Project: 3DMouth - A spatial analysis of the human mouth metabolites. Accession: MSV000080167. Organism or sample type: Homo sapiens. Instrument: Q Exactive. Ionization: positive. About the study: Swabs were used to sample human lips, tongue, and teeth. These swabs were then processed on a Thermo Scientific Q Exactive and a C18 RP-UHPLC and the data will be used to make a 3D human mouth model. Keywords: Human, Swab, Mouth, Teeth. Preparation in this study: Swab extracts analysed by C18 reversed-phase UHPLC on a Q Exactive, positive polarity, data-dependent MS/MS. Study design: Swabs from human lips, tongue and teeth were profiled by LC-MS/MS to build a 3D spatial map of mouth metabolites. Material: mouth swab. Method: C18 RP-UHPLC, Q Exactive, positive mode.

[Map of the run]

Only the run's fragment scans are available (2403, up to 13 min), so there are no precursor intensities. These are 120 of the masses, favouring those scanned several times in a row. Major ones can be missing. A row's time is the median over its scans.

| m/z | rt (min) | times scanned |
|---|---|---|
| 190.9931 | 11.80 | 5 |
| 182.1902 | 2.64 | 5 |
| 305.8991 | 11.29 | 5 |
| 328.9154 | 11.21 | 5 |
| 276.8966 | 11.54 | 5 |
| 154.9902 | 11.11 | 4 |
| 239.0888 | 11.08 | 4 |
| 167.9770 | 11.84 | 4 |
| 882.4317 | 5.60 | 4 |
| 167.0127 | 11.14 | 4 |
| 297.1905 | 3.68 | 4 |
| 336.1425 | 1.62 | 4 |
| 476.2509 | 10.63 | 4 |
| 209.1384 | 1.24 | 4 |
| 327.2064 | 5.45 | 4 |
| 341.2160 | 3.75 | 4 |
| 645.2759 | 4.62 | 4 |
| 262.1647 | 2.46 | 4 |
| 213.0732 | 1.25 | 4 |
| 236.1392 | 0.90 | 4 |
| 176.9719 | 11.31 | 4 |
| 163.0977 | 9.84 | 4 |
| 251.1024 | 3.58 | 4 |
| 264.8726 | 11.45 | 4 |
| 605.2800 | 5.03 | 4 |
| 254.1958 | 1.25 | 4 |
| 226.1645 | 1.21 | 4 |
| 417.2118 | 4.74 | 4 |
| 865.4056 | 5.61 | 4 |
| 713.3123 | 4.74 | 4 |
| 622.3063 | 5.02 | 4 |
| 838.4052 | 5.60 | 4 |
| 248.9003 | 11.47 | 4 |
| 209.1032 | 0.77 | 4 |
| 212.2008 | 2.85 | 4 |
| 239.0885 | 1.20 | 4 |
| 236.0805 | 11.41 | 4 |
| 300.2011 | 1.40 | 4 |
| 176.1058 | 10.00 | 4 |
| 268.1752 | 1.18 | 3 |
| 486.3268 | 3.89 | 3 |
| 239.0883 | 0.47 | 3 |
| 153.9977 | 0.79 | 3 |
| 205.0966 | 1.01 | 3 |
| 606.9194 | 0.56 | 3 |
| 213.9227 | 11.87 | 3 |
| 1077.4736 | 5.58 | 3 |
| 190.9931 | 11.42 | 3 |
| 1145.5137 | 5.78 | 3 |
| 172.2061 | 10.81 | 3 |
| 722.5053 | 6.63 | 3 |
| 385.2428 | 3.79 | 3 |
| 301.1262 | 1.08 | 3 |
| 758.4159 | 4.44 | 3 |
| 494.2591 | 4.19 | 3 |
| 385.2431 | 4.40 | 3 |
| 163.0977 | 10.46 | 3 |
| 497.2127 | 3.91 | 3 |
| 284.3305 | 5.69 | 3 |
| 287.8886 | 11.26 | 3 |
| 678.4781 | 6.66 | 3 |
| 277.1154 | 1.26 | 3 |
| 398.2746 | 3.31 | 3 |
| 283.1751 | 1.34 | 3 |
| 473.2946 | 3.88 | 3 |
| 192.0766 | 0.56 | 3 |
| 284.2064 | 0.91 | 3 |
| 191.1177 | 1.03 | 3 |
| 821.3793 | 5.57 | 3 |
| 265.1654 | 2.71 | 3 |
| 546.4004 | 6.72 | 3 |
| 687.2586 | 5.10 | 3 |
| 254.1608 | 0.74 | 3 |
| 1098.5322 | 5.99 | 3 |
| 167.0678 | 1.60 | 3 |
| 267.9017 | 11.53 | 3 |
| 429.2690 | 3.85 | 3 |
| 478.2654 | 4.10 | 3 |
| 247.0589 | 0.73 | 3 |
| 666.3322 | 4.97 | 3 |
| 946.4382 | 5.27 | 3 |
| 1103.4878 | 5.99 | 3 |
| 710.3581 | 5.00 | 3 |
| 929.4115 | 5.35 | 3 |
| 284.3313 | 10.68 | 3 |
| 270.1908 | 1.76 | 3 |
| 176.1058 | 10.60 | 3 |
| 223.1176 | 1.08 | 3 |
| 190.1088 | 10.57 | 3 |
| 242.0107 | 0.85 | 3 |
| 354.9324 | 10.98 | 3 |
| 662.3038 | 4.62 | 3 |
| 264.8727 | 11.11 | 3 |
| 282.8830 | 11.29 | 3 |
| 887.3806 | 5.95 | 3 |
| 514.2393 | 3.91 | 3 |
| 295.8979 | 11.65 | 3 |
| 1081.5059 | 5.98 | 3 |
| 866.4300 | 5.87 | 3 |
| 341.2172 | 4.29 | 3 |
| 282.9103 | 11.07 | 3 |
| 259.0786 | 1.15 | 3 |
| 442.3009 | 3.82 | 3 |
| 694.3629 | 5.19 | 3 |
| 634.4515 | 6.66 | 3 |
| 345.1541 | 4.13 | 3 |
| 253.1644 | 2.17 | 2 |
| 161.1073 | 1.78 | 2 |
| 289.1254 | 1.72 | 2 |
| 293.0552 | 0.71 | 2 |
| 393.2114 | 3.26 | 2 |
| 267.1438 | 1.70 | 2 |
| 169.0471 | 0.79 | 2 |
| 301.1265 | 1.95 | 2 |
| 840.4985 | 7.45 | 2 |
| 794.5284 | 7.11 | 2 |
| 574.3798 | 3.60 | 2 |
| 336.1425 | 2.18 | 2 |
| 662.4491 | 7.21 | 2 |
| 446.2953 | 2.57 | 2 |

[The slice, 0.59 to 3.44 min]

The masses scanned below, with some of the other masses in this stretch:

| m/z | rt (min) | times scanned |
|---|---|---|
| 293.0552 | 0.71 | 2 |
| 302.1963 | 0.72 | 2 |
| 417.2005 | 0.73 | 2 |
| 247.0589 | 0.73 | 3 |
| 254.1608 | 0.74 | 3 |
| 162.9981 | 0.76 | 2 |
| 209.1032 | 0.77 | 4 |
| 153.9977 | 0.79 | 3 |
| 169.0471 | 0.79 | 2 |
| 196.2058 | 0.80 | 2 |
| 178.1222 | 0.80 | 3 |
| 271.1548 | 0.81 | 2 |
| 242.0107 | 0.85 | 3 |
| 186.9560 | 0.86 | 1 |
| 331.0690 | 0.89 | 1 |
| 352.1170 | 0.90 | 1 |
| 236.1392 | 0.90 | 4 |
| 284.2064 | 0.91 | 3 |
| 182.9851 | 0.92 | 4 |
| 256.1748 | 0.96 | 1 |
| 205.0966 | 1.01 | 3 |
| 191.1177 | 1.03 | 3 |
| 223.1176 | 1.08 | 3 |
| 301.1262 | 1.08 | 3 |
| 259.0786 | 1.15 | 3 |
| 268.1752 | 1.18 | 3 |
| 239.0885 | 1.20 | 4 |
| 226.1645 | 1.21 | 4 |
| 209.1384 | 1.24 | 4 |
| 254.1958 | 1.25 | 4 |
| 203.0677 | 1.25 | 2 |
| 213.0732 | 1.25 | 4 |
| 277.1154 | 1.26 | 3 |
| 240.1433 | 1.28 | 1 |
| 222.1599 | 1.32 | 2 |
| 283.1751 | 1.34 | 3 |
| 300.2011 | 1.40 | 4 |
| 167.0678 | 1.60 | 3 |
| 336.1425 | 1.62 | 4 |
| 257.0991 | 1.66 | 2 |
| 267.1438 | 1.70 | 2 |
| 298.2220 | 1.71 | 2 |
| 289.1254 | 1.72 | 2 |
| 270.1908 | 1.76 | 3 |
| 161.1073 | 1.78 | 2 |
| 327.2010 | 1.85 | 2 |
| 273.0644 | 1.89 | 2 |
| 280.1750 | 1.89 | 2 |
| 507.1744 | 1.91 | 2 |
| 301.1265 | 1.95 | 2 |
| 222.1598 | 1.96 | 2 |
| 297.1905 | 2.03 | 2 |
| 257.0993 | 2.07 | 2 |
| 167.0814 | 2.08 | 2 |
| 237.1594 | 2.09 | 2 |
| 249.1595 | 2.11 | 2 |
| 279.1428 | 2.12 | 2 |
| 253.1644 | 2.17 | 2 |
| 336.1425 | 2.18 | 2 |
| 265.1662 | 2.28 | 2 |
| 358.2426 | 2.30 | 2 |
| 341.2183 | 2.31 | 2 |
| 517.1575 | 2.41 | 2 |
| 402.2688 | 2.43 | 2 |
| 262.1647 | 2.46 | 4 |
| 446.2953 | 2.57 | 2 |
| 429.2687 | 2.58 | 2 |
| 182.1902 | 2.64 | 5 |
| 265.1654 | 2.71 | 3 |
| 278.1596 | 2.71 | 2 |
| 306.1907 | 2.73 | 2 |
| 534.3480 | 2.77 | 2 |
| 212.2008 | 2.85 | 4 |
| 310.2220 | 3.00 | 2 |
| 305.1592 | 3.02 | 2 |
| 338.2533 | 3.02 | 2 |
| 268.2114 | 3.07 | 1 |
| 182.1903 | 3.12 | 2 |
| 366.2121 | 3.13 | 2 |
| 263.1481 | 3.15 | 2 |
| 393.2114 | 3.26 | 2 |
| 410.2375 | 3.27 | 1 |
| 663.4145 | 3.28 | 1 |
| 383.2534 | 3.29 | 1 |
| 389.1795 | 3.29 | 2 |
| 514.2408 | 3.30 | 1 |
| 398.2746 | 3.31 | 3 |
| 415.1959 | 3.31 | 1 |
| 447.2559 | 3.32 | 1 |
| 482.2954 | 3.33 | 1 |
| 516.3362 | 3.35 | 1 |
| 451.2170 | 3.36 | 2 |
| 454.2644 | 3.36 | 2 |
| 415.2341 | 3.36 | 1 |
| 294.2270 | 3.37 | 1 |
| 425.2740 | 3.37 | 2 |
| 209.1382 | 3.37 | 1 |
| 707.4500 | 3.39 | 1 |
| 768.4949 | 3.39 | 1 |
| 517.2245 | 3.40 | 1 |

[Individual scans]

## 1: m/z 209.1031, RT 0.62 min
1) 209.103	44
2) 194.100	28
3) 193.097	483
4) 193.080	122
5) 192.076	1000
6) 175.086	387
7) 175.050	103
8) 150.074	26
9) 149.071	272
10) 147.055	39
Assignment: C9H13N4O2+; most likely C9H12N4O2 as [M+H]+. No structure assigned.
Annotated peaks:
- 149.071 C8H9N2O+ (CH4N2O lost)
- 192.076 C9H10N3O2+ (NH3 lost)
- 209.103 C9H13N4O2+ precursor
Structure candidates for C9H12N4O2 [M+H]+, most likely first:
- [3-(carbamoylamino)-4-methylphenyl]urea, Cc1ccc(NC(N)=O)cc1NC(N)=O 0.41
- [3-(carbamoylamino)-2-methylphenyl]urea, Cc1c(NC(N)=O)cccc1NC(N)=O 0.03
- not listed 0.56

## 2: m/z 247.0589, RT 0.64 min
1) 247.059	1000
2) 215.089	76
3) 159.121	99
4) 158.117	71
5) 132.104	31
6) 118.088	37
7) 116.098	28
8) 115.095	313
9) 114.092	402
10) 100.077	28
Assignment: Appears at about the same time as scan 1, and together they fit one molecule, C9H12N4O2, as [M+H]+ there and [M+K]+ here. So this ion is probably C9H12KN4O2+.

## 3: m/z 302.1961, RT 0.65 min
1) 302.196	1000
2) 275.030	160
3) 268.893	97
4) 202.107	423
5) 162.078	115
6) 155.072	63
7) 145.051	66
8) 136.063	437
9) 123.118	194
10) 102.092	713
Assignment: C15H28NO5+; most likely C15H27NO5 as [M+H]+. No structure assigned. This scan alone may not settle the call.
Annotated peaks:
- 102.092 C5H12NO+
- 123.118 C9H15+
- 145.051 C6H9O4+
- 202.107 C9H16NO4+
- 302.196 C15H28NO5+ precursor
Structure candidates for C15H27NO5 [M+H]+, most likely first:
- CC1(C)CC(O)CC(C)(C)N1CCOC(=O)CCC(=O)O 0.42
- not listed 0.58

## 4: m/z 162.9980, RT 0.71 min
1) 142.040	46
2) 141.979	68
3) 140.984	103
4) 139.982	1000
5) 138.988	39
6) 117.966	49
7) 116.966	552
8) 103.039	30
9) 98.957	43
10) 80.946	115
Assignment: Likely inorganic or metal-containing ion.

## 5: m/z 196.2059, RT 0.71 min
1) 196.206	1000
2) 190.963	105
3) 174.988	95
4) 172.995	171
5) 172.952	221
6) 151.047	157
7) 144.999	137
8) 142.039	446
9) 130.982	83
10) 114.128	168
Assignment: Ion formula probably C13H26N+. Much of the strong signal is not assigned to this ion.

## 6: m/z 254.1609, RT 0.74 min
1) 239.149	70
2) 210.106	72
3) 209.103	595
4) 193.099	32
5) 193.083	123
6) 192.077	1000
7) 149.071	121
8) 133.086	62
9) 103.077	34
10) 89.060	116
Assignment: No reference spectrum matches. No formula scored well. Precursor loses C2H7N to 209.103. Low-mass fragments fit 89.060 C4H9O2+.

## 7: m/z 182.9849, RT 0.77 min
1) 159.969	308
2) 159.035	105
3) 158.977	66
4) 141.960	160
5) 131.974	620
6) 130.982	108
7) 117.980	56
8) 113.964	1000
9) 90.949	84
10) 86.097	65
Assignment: Likely inorganic or metal-containing ion.

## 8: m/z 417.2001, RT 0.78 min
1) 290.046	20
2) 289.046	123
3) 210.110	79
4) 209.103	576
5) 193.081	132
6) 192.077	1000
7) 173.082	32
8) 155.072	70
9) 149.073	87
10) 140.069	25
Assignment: Appears at about the same time as scan 1, and the two masses fit one molecule, C9H12N4O2, as [M+H]+ there and [2M+H]+ here. That would make the ion C18H25N8O4+.
Annotated peaks:
- 149.073 C8H9N2O+
- 192.077 C9H10N3O2+
- 209.103 C9H13N4O2+
- 210.110 C7H12N7O+
- 289.046 C9H5N8O4+

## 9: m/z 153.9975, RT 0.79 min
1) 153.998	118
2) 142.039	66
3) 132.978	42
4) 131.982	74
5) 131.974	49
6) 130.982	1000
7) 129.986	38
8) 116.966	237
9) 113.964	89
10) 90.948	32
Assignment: Likely inorganic or metal-containing ion.

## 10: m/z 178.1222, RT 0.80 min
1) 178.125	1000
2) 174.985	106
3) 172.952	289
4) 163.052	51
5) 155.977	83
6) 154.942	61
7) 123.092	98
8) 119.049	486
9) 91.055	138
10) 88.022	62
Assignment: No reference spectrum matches. No formula scored well. Precursor loses C3H9N to 119.049. Low-mass fragments fit 91.055 C7H7+.

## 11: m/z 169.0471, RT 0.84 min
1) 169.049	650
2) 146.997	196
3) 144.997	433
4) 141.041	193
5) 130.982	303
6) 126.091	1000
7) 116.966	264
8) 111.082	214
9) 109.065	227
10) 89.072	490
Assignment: Ion formula probably C6H10NaO4+. This scan alone may not settle the call. Much of the strong signal is not assigned to this ion.

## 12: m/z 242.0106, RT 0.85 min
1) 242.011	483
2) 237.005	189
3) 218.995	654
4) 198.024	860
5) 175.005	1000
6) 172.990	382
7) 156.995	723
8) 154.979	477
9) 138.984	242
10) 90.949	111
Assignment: Probably not a sample metabolite as such: iron adduct ion, FeC8H12NO4+.

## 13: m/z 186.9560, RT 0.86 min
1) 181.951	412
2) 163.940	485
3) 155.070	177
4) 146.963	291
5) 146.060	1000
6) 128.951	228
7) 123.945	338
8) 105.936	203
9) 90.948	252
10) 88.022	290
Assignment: Likely inorganic or metal-containing ion.

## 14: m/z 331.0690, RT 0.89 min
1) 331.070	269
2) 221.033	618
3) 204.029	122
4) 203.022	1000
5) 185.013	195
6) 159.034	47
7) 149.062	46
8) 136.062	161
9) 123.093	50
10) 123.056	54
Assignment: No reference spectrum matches. Formula candidates: C12H16N2O7P+, score 0.28; C11H15N4O6S+, score 0.09. Precursor loses C6H10O4 to 185.013.

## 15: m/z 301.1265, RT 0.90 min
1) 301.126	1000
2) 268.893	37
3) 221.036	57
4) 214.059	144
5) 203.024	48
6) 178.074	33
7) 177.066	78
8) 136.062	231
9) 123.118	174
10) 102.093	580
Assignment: C13H18N4NaO3+; most likely C13H18N4O3 as [M+Na]+. No structure assigned. This ion alone may not settle the call.
Annotated peaks:
- 102.093 C5H12NO+
- 123.118 C9H15+
- 214.059 C9H9N3NaO2+ (C4H9NO lost)
- 301.126 C13H18N4NaO3+ precursor

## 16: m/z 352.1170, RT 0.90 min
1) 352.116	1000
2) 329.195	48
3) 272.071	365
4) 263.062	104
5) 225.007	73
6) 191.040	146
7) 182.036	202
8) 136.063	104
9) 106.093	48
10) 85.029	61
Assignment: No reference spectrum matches. Formula candidates: C12H22N3O7S+, score 0.09. Low-mass fragments fit 85.029 C4H5O2+.

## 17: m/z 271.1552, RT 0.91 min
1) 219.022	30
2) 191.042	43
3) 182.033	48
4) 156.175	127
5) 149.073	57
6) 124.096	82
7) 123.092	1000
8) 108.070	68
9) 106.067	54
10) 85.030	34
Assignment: Ion formula probably C15H19N4O+.
Annotated peaks:
- 106.067 C7H8N+
- 123.092 C7H11N2+
Structure candidates for C15H18N4O [M+H]+, most likely first:
- 1,3-bis(5-amino-2-methylphenyl)urea, Cc1ccc(N)cc1NC(=O)Nc1cc(N)ccc1C 0.16
- 1,3-bis(3-amino-4-methylphenyl)urea, Cc1ccc(NC(=O)Nc2ccc(C)c(N)c2)cc1N 0.06
- not listed 0.78

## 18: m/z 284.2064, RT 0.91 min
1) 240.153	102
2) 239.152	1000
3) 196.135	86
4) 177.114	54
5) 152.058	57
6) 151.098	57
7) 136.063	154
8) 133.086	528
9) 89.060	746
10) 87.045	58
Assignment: C12H30NO6+; most likely C12H26O6 as [M+NH4]+. No structure assigned. Class: Organooxygen compounds. This scan alone may not settle the call.
Annotated peaks:
- 87.045 C4H7O2+
- 89.060 C4H9O2+
- 151.098 C6H15O4+
- 196.135 C11H18NO2+

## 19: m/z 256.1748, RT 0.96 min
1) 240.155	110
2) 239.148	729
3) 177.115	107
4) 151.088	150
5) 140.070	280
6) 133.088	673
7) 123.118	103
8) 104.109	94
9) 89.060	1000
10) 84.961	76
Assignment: The ion is C10H26NO6+. Class: Organooxygen compounds.
Annotated peaks:
- 89.060 C4H9O2+
- 123.118 C9H15+
- 239.148 C10H23O6+ (NH3 lost)

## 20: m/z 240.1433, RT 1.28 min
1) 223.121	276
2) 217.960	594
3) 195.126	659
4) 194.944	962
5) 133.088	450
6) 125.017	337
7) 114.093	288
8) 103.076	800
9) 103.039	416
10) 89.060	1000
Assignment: The ion is C9H22NO6+.
Annotated peaks:
- 89.060 C4H9O2+
- 103.039 C4H7O3+
- 103.076 C5H11O2+

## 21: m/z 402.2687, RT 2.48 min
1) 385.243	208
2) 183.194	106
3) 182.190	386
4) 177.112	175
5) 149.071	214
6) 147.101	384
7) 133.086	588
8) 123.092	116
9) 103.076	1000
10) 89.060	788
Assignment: The ion is C17H40NO9+. Class: Organooxygen compounds.
Annotated peaks:
- 89.060 C4H9O2+
- 103.076 C5H11O2+
- 147.101 C7H15O3+
- 177.112 C8H17O4+
- 182.190 C12H24N+
- 385.243 C17H37O9+ (NH3 lost)

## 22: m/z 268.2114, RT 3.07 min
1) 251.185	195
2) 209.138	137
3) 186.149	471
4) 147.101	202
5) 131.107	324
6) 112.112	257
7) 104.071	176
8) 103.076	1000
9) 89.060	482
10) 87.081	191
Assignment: The ion is C12H30NO5+. Class: Organooxygen compounds.
Annotated peaks:
- 87.081 C5H11O+
- 89.060 C4H9O2+
- 103.076 C5H11O2+
- 131.107 C7H15O2+
- 147.101 C7H15O3+
- 186.149 C10H20NO2+
- 209.138 C9H21O5+ (C3H9N lost)
- 251.185 C12H27O5+ (NH3 lost)

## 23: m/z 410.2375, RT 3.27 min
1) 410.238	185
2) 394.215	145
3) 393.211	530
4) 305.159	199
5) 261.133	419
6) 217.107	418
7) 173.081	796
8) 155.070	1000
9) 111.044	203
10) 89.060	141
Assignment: C18H36NO9+; most likely C18H32O9 as [M+NH4]+. No structure assigned.
Annotated peaks:
- 89.060 C4H9O2+
- 111.044 C6H7O2+
- 173.081 C8H13O4+
- 217.107 C10H17O5+
- 261.133 C12H21O6+
- 305.159 C14H25O7+
- 393.211 C18H33O9+ (NH3 lost)
- 410.238 C18H36NO9+ precursor
Structure candidates for C18H32O9 [M+NH4]+, most likely first:
- O=C1CCCCC(=O)OCCOCCOCCOCCOCCOCCO1 (in silico) 0.12
- not listed 0.88

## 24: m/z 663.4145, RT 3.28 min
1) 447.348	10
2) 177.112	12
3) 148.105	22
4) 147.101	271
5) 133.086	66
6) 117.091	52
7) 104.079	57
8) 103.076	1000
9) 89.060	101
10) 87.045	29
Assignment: [M+H]+ of C30H62O15; best candidate, uncertain: COCCOCCOCCOCCOCCOCCOCCOCCOCCOCCOCCOCCOCCOCCOC.
Annotated peaks:
- 89.060 C4H9O2+
- 103.076 C5H11O2+
- 117.091 C6H13O2+
- 147.101 C7H15O3+
Structure candidates for C30H62O15 [M+H]+, most likely first:
- COCCOCCOCCOCCOCCOCCOCCOCCOCCOCCOCCOCCOCCOCCOC 0.61
- not listed 0.39

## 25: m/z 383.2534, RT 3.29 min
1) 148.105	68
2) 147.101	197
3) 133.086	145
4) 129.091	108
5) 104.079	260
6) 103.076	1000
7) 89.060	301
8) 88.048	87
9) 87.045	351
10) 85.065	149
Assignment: Ion formula probably C18H37O8+. What was isolated is the M+2 isotope of that ion.

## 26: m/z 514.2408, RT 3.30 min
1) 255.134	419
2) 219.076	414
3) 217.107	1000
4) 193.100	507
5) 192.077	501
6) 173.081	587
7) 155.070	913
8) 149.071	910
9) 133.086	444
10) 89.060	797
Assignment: C23H36N3O10+; most likely C23H35N3O10 as [M+H]+. No structure assigned.
Annotated peaks:
- 89.060 C4H9O2+
- 149.071 C8H9N2O+
- 173.081 C8H13O4+
- 192.077 C9H10N3O2+
- 193.100 C15H13+
- 217.107 C10H17O5+
- 219.076 C11H11N2O3+
- 255.134 C12H19N2O4+

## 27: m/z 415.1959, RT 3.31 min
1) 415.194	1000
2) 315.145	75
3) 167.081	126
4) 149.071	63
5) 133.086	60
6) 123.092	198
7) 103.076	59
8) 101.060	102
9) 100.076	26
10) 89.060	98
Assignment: Appears at about the same time as scan 23, and the two masses fit one molecule, C18H32O9, as [M+NH4]+ there and [M+Na]+ here. That would make the ion C18H32NaO9+.
Annotated peaks:
- 89.060 C4H9O2+
- 101.060 C5H9O2+
- 103.076 C5H11O2+
- 415.194 C18H32NaO9+ precursor

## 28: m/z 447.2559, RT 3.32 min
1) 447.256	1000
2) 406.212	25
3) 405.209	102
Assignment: C20H40NaO9+; most likely C20H40O9 as [M+Na]+. No structure assigned. Class: Organooxygen compounds. This ion alone may not settle the call.
Annotated peaks:
- 405.209 C17H34NaO9+ (C3H6 lost)
- 447.256 C20H40NaO9+ precursor

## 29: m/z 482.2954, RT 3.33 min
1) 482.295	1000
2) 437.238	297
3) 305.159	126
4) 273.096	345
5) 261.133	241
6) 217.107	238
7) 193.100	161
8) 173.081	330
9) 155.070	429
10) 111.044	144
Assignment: Ion formula probably C22H44NO10+.
Annotated peaks:
- 111.044 C6H7O2+
- 173.081 C8H13O4+
- 193.100 C15H13+
- 217.107 C10H17O5+
- 261.133 C12H21O6+
- 305.159 C14H25O7+
- 437.238 C20H37O10+ (C2H7N lost)
- 482.295 C22H44NO10+ precursor

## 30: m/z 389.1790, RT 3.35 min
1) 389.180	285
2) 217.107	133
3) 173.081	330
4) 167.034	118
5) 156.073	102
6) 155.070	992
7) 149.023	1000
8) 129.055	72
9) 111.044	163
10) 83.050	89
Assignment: [M+H]+ of C18H28O9; best candidate, uncertain: 1,4,7,14,17-pentaoxacyclotricosane-8,13,18,23-tetrone, O=C1CCCCC(=O)OCCOC(=O)CCCCC(=O)OCCOCCO1.
Annotated peaks:
- 83.050 C5H7O+
- 111.044 C6H7O2+
- 129.055 C6H9O3+
- 149.023 C8H5O3+
- 167.034 C8H7O4+
- 173.081 C8H13O4+
- 217.107 C10H17O5+
- 389.180 C18H29O9+ precursor
Structure candidates for C18H28O9 [M+H]+, most likely first:
- 1,4,7,14,17-pentaoxacyclotricosane-8,13,18,23-tetrone, O=C1CCCCC(=O)OCCOC(=O)CCCCC(=O)OCCOCCO1 0.65
- not listed 0.35

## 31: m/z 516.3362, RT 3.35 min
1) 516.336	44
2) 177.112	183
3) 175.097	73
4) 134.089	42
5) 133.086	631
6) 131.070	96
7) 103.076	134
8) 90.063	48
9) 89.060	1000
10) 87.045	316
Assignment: Ion formula probably C23H50NO11+. Class: Organooxygen compounds.
Annotated peaks:
- 87.045 C4H7O2+
- 89.060 C4H9O2+
- 103.076 C5H11O2+
- 131.070 C6H11O3+
- 175.097 C8H15O4+
- 177.112 C8H17O4+
- 516.336 C23H50NO11+ precursor
Structure candidates for C23H46O11 [M+NH4]+, most likely first:
- C=CCOCCOCCOCCOCCOCCOCCOCCOCCOCCOCCO 0.15
- C=C(C)OCCOCCOCCOCCOCCOCCOCCOCCOCCOCCO (in silico) 0.07
- not listed 0.78

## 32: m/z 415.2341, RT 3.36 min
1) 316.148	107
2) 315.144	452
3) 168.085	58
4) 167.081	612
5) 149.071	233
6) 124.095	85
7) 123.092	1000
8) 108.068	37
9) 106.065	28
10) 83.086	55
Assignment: Ion formula probably C22H31N4O4+.
Annotated peaks:
- 83.086 C6H11+
- 123.092 C7H11N2+
- 149.071 C8H9N2O+
- 167.081 C8H11N2O2+
- 315.144 C16H19N4O3+

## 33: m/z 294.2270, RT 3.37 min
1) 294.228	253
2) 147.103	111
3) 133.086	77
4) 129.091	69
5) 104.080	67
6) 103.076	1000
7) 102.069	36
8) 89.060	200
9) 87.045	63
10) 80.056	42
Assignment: Ion formula probably C14H32NO5+.
Annotated peaks:
- 87.045 C4H7O2+
- 89.060 C4H9O2+
- 103.076 C5H11O2+
- 129.091 C7H13O2+
- 147.103 C7H15O3+
- 294.228 C14H32NO5+ precursor

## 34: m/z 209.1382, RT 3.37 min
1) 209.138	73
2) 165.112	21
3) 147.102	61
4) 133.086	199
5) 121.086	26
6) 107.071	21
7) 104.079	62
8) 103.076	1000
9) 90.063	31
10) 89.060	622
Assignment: Tentatively COCCOCCOCCOCCO or a related isomer (C9H20O5, [M+H]+). Class: Organooxygen compounds.
Annotated peaks:
- 89.060 C4H9O2+
- 103.076 C5H11O2+
- 147.102 C7H15O3+ (C2H6O2 lost)
- 209.138 C9H21O5+ precursor
Structure candidates for C9H20O5 [M+H]+, most likely first:
- COCCOCCOCCOCCO 0.50
- not listed 0.50

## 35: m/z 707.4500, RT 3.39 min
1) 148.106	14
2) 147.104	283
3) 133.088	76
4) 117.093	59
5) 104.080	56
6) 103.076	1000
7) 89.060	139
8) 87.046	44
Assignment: Ion formula probably C32H67O16+.
Annotated peaks:
- 87.046 C4H7O2+
- 89.060 C4H9O2+
- 103.076 C5H11O2+
- 117.093 C6H13O2+
- 147.104 C7H15O3+
Structure candidates for C32H66O16 [M+H]+, most likely first:
- COCCOCCOCCOCCOCCOCCOCCOCCOCCOCCOCCOCCOCCOCCOCCOC 0.46
- not listed 0.54

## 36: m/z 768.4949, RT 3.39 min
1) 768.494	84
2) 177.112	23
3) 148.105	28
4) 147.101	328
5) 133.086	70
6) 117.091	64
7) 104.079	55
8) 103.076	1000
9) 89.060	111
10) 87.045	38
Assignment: [M+NH4]+ of C34H70O17; best candidate, uncertain: COCCOCCOCCOCCOCCOCCOCCOCCOCCOCCOCCOCCOCCOCCOCCOCCOC. Class: Organooxygen compounds.
Annotated peaks:
- 89.060 C4H9O2+
- 103.076 C5H11O2+
- 117.091 C6H13O2+
- 147.101 C7H15O3+
- 768.494 C34H74NO17+ precursor
Structure candidates for C34H70O17 [M+NH4]+, most likely first:
- COCCOCCOCCOCCOCCOCCOCCOCCOCCOCCOCCOCCOCCOCCOCCOCCOC 0.64
- not listed 0.36

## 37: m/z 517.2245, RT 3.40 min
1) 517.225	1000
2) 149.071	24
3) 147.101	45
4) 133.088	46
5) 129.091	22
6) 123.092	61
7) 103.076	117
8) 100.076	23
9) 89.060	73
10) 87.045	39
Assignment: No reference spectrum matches. No formula scored well. Low-mass fragments fit 89.060 C4H9O2+, 87.045 C4H7O2+.

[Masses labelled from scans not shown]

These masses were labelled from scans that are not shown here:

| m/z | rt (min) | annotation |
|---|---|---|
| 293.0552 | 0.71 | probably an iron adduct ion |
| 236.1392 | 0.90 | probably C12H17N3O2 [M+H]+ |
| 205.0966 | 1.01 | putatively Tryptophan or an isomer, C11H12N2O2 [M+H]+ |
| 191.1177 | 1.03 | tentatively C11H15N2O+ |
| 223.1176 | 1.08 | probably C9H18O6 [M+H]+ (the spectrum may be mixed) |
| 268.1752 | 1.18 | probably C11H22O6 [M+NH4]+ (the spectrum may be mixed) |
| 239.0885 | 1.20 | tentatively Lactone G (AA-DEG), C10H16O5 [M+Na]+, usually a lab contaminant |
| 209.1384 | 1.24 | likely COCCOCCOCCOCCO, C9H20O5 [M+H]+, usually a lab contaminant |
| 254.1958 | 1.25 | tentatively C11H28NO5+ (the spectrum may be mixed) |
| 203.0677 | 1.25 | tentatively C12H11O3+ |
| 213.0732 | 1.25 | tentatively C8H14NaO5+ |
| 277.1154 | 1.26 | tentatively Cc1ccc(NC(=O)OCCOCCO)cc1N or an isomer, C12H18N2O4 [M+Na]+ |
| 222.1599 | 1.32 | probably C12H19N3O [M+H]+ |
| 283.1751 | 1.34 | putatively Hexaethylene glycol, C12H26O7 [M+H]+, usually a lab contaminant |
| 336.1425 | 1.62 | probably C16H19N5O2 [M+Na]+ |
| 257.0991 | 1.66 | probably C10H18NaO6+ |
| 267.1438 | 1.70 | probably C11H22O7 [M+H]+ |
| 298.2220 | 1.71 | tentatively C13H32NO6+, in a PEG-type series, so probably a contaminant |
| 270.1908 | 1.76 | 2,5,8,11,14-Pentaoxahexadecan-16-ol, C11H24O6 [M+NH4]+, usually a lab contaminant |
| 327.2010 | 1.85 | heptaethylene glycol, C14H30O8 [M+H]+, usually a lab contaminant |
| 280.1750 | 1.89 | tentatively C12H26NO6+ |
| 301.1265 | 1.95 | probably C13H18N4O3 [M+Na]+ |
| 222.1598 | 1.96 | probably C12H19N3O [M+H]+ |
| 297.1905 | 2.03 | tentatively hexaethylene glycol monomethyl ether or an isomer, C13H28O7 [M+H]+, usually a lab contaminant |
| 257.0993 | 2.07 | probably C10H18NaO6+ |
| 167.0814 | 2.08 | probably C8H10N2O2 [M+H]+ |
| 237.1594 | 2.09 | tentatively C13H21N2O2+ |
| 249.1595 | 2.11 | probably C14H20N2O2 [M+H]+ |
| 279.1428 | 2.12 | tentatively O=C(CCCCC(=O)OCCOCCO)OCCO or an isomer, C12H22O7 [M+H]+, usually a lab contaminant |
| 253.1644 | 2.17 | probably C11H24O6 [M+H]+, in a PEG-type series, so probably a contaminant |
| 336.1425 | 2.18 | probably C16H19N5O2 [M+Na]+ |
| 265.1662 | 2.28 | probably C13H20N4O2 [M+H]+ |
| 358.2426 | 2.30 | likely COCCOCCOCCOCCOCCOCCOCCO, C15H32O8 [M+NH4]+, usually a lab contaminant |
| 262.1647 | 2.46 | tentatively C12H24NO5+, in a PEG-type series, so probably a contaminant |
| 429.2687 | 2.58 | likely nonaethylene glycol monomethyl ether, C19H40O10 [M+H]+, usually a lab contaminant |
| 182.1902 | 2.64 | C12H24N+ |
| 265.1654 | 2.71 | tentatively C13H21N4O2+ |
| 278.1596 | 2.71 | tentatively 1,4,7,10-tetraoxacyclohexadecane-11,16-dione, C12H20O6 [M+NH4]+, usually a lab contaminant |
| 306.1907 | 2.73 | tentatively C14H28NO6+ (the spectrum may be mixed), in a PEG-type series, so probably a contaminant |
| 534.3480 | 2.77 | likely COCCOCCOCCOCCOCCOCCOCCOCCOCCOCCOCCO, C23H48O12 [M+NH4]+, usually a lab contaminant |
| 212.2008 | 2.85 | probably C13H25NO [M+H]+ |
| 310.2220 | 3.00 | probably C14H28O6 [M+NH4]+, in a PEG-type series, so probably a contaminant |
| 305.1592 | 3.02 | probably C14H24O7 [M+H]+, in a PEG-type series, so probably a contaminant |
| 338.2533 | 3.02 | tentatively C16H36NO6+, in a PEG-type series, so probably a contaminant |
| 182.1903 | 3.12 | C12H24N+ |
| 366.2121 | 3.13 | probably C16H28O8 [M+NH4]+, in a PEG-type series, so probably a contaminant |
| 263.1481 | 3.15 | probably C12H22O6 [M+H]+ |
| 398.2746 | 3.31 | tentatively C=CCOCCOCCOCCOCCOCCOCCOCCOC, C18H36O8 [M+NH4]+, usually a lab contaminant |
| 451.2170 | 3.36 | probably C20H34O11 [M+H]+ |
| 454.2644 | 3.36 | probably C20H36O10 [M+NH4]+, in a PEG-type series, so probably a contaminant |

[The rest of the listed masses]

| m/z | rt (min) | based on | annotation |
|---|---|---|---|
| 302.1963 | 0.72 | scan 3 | probably C15H27NO5 [M+H]+ |
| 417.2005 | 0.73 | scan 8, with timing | probably [2M+H]+ of the molecule that gives 209.1032 (C9H12N4O2) |
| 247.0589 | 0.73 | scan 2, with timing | probably [M+K]+ of the molecule that gives 209.1032 (C9H12N4O2) |
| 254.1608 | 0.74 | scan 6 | no label |
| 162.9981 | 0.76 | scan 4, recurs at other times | probably an inorganic or metal-containing ion (perhaps background, or a peak's tail) |
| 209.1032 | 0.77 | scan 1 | probably C9H12N4O2 [M+H]+ |
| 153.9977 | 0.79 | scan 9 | probably an inorganic or metal-containing ion |
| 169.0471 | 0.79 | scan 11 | tentatively C6H10NaO4+ (the spectrum may be mixed) |
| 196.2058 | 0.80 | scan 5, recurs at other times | tentatively C13H26N+ (the spectrum may be mixed) (perhaps background, or a peak's tail) |
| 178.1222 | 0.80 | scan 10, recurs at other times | no label (perhaps background, or a peak's tail) |
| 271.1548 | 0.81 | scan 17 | tentatively C15H19N4O+ |
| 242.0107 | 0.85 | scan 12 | probably an iron adduct ion |
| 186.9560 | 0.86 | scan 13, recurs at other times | probably an inorganic or metal-containing ion (perhaps background, or a peak's tail) |
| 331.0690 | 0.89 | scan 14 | no label |
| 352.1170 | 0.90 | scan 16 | no label |
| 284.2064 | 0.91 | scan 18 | probably C12H26O6 [M+NH4]+ |
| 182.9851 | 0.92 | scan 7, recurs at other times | probably an inorganic or metal-containing ion (perhaps background, or a peak's tail) |
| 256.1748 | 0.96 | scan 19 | C10H26NO6+ |
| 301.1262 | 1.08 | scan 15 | probably C13H18N4O3 [M+Na]+ |
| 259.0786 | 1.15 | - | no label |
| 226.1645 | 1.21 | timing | probably [M+NH4]+ of the molecule that gives 209.1384 (likely COCCOCCOCCOCCO), usually a lab contaminant |
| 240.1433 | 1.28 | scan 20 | C9H22NO6+ |
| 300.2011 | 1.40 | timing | probably [M+NH4]+ of the molecule that gives 283.1751 (putatively Hexaethylene glycol), usually a lab contaminant |
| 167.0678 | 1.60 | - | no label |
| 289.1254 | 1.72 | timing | probably [M+Na]+ of the molecule that gives 267.1438 (C11H22O7) |
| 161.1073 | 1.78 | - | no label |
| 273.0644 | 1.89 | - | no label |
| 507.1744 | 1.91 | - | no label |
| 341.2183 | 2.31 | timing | probably [M+H]+ of the molecule that gives 358.2426 (likely COCCOCCOCCOCCOCCOCCOCCO), usually a lab contaminant |
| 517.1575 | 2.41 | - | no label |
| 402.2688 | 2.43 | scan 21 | C17H40NO9+, in a PEG-type series, so probably a contaminant |
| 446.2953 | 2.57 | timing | probably [M+NH4]+ of the molecule that gives 429.2687 (likely nonaethylene glycol monomethyl ether), usually a lab contaminant |
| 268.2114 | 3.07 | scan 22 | C12H30NO5+, in a PEG-type series, so probably a contaminant |
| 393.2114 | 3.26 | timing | probably [M+H]+ of the molecule that gives 410.2375 (C18H32O9), in a PEG-type series, so probably a contaminant |
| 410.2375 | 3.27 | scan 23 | probably C18H32O9 [M+NH4]+, in a PEG-type series, so probably a contaminant |
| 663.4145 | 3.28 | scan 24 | tentatively COCCOCCOCCOCCOCCOCCOCCOCCOCCOCCOCCOCCOCCOCCOC, C30H62O15 [M+H]+, usually a lab contaminant |
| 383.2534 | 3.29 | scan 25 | perhaps an isotope peak of C18H37O8+ |
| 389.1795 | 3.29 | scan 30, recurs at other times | tentatively 1,4,7,14,17-pentaoxacyclotricosane-8,13,18,23-tetrone, C18H28O9 [M+H]+, usually a lab contaminant (perhaps background, or a peak's tail) |
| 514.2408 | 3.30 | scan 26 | probably C23H35N3O10 [M+H]+ |
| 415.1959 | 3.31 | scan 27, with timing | probably [M+Na]+ of the molecule that gives 410.2375 (C18H32O9), in a PEG-type series, so probably a contaminant |
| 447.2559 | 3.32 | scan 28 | probably C20H40O9 [M+Na]+ |
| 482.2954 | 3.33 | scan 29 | tentatively C22H44NO10+, in a PEG-type series, so probably a contaminant |
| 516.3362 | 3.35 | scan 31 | tentatively C23H50NO11+, in a PEG-type series, so probably a contaminant |
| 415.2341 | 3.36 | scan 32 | tentatively C22H31N4O4+ |
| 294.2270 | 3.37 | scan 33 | tentatively C14H32NO5+, in a PEG-type series, so probably a contaminant |
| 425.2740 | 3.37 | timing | probably [M+H]+ of the molecule that gives 447.2559 (C20H40O9) |
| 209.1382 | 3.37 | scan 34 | tentatively COCCOCCOCCOCCO or an isomer, C9H20O5 [M+H]+, usually a lab contaminant |
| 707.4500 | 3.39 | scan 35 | tentatively C32H67O16+ |
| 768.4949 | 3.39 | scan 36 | tentatively COCCOCCOCCOCCOCCOCCOCCOCCOCCOCCOCCOCCOCCOCCOCCOCCOC, C34H70O17 [M+NH4]+, usually a lab contaminant |
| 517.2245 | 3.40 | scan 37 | no label |

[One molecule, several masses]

- At 0.77 min, 3 masses probably come from one molecule, C9H12N4O2: 209.1032 [M+H]+, 247.0589 [M+K]+ and 417.2005 [2M+H]+.
- At 1.24 min, 2 masses probably come from one molecule, likely COCCOCCOCCOCCO (C9H20O5), usually a lab contaminant: 209.1384 [M+H]+ and 226.1645 [M+NH4]+.
- At 1.34 min, 2 masses probably come from one molecule, putatively Hexaethylene glycol (C12H26O7), usually a lab contaminant: 283.1751 [M+H]+ and 300.2011 [M+NH4]+.
- At 1.70 min, 2 masses probably come from one molecule, C11H22O7: 267.1438 [M+H]+ and 289.1254 [M+Na]+.
- At 2.30 min, 2 masses probably come from one molecule, likely COCCOCCOCCOCCOCCOCCOCCO (C15H32O8), usually a lab contaminant: 358.2426 [M+NH4]+ and 341.2183 [M+H]+.
- At 2.58 min, 2 masses probably come from one molecule, likely nonaethylene glycol monomethyl ether (C19H40O10), usually a lab contaminant: 429.2687 [M+H]+ and 446.2953 [M+NH4]+.
- At 3.27 min, 3 masses probably come from one molecule, C18H32O9, in a PEG-type series, so probably a contaminant: 410.2375 [M+NH4]+, 393.2114 [M+H]+ and 415.1959 [M+Na]+.
- At 3.32 min, 2 masses probably come from one molecule, C20H40O9: 447.2559 [M+Na]+ and 425.2740 [M+H]+.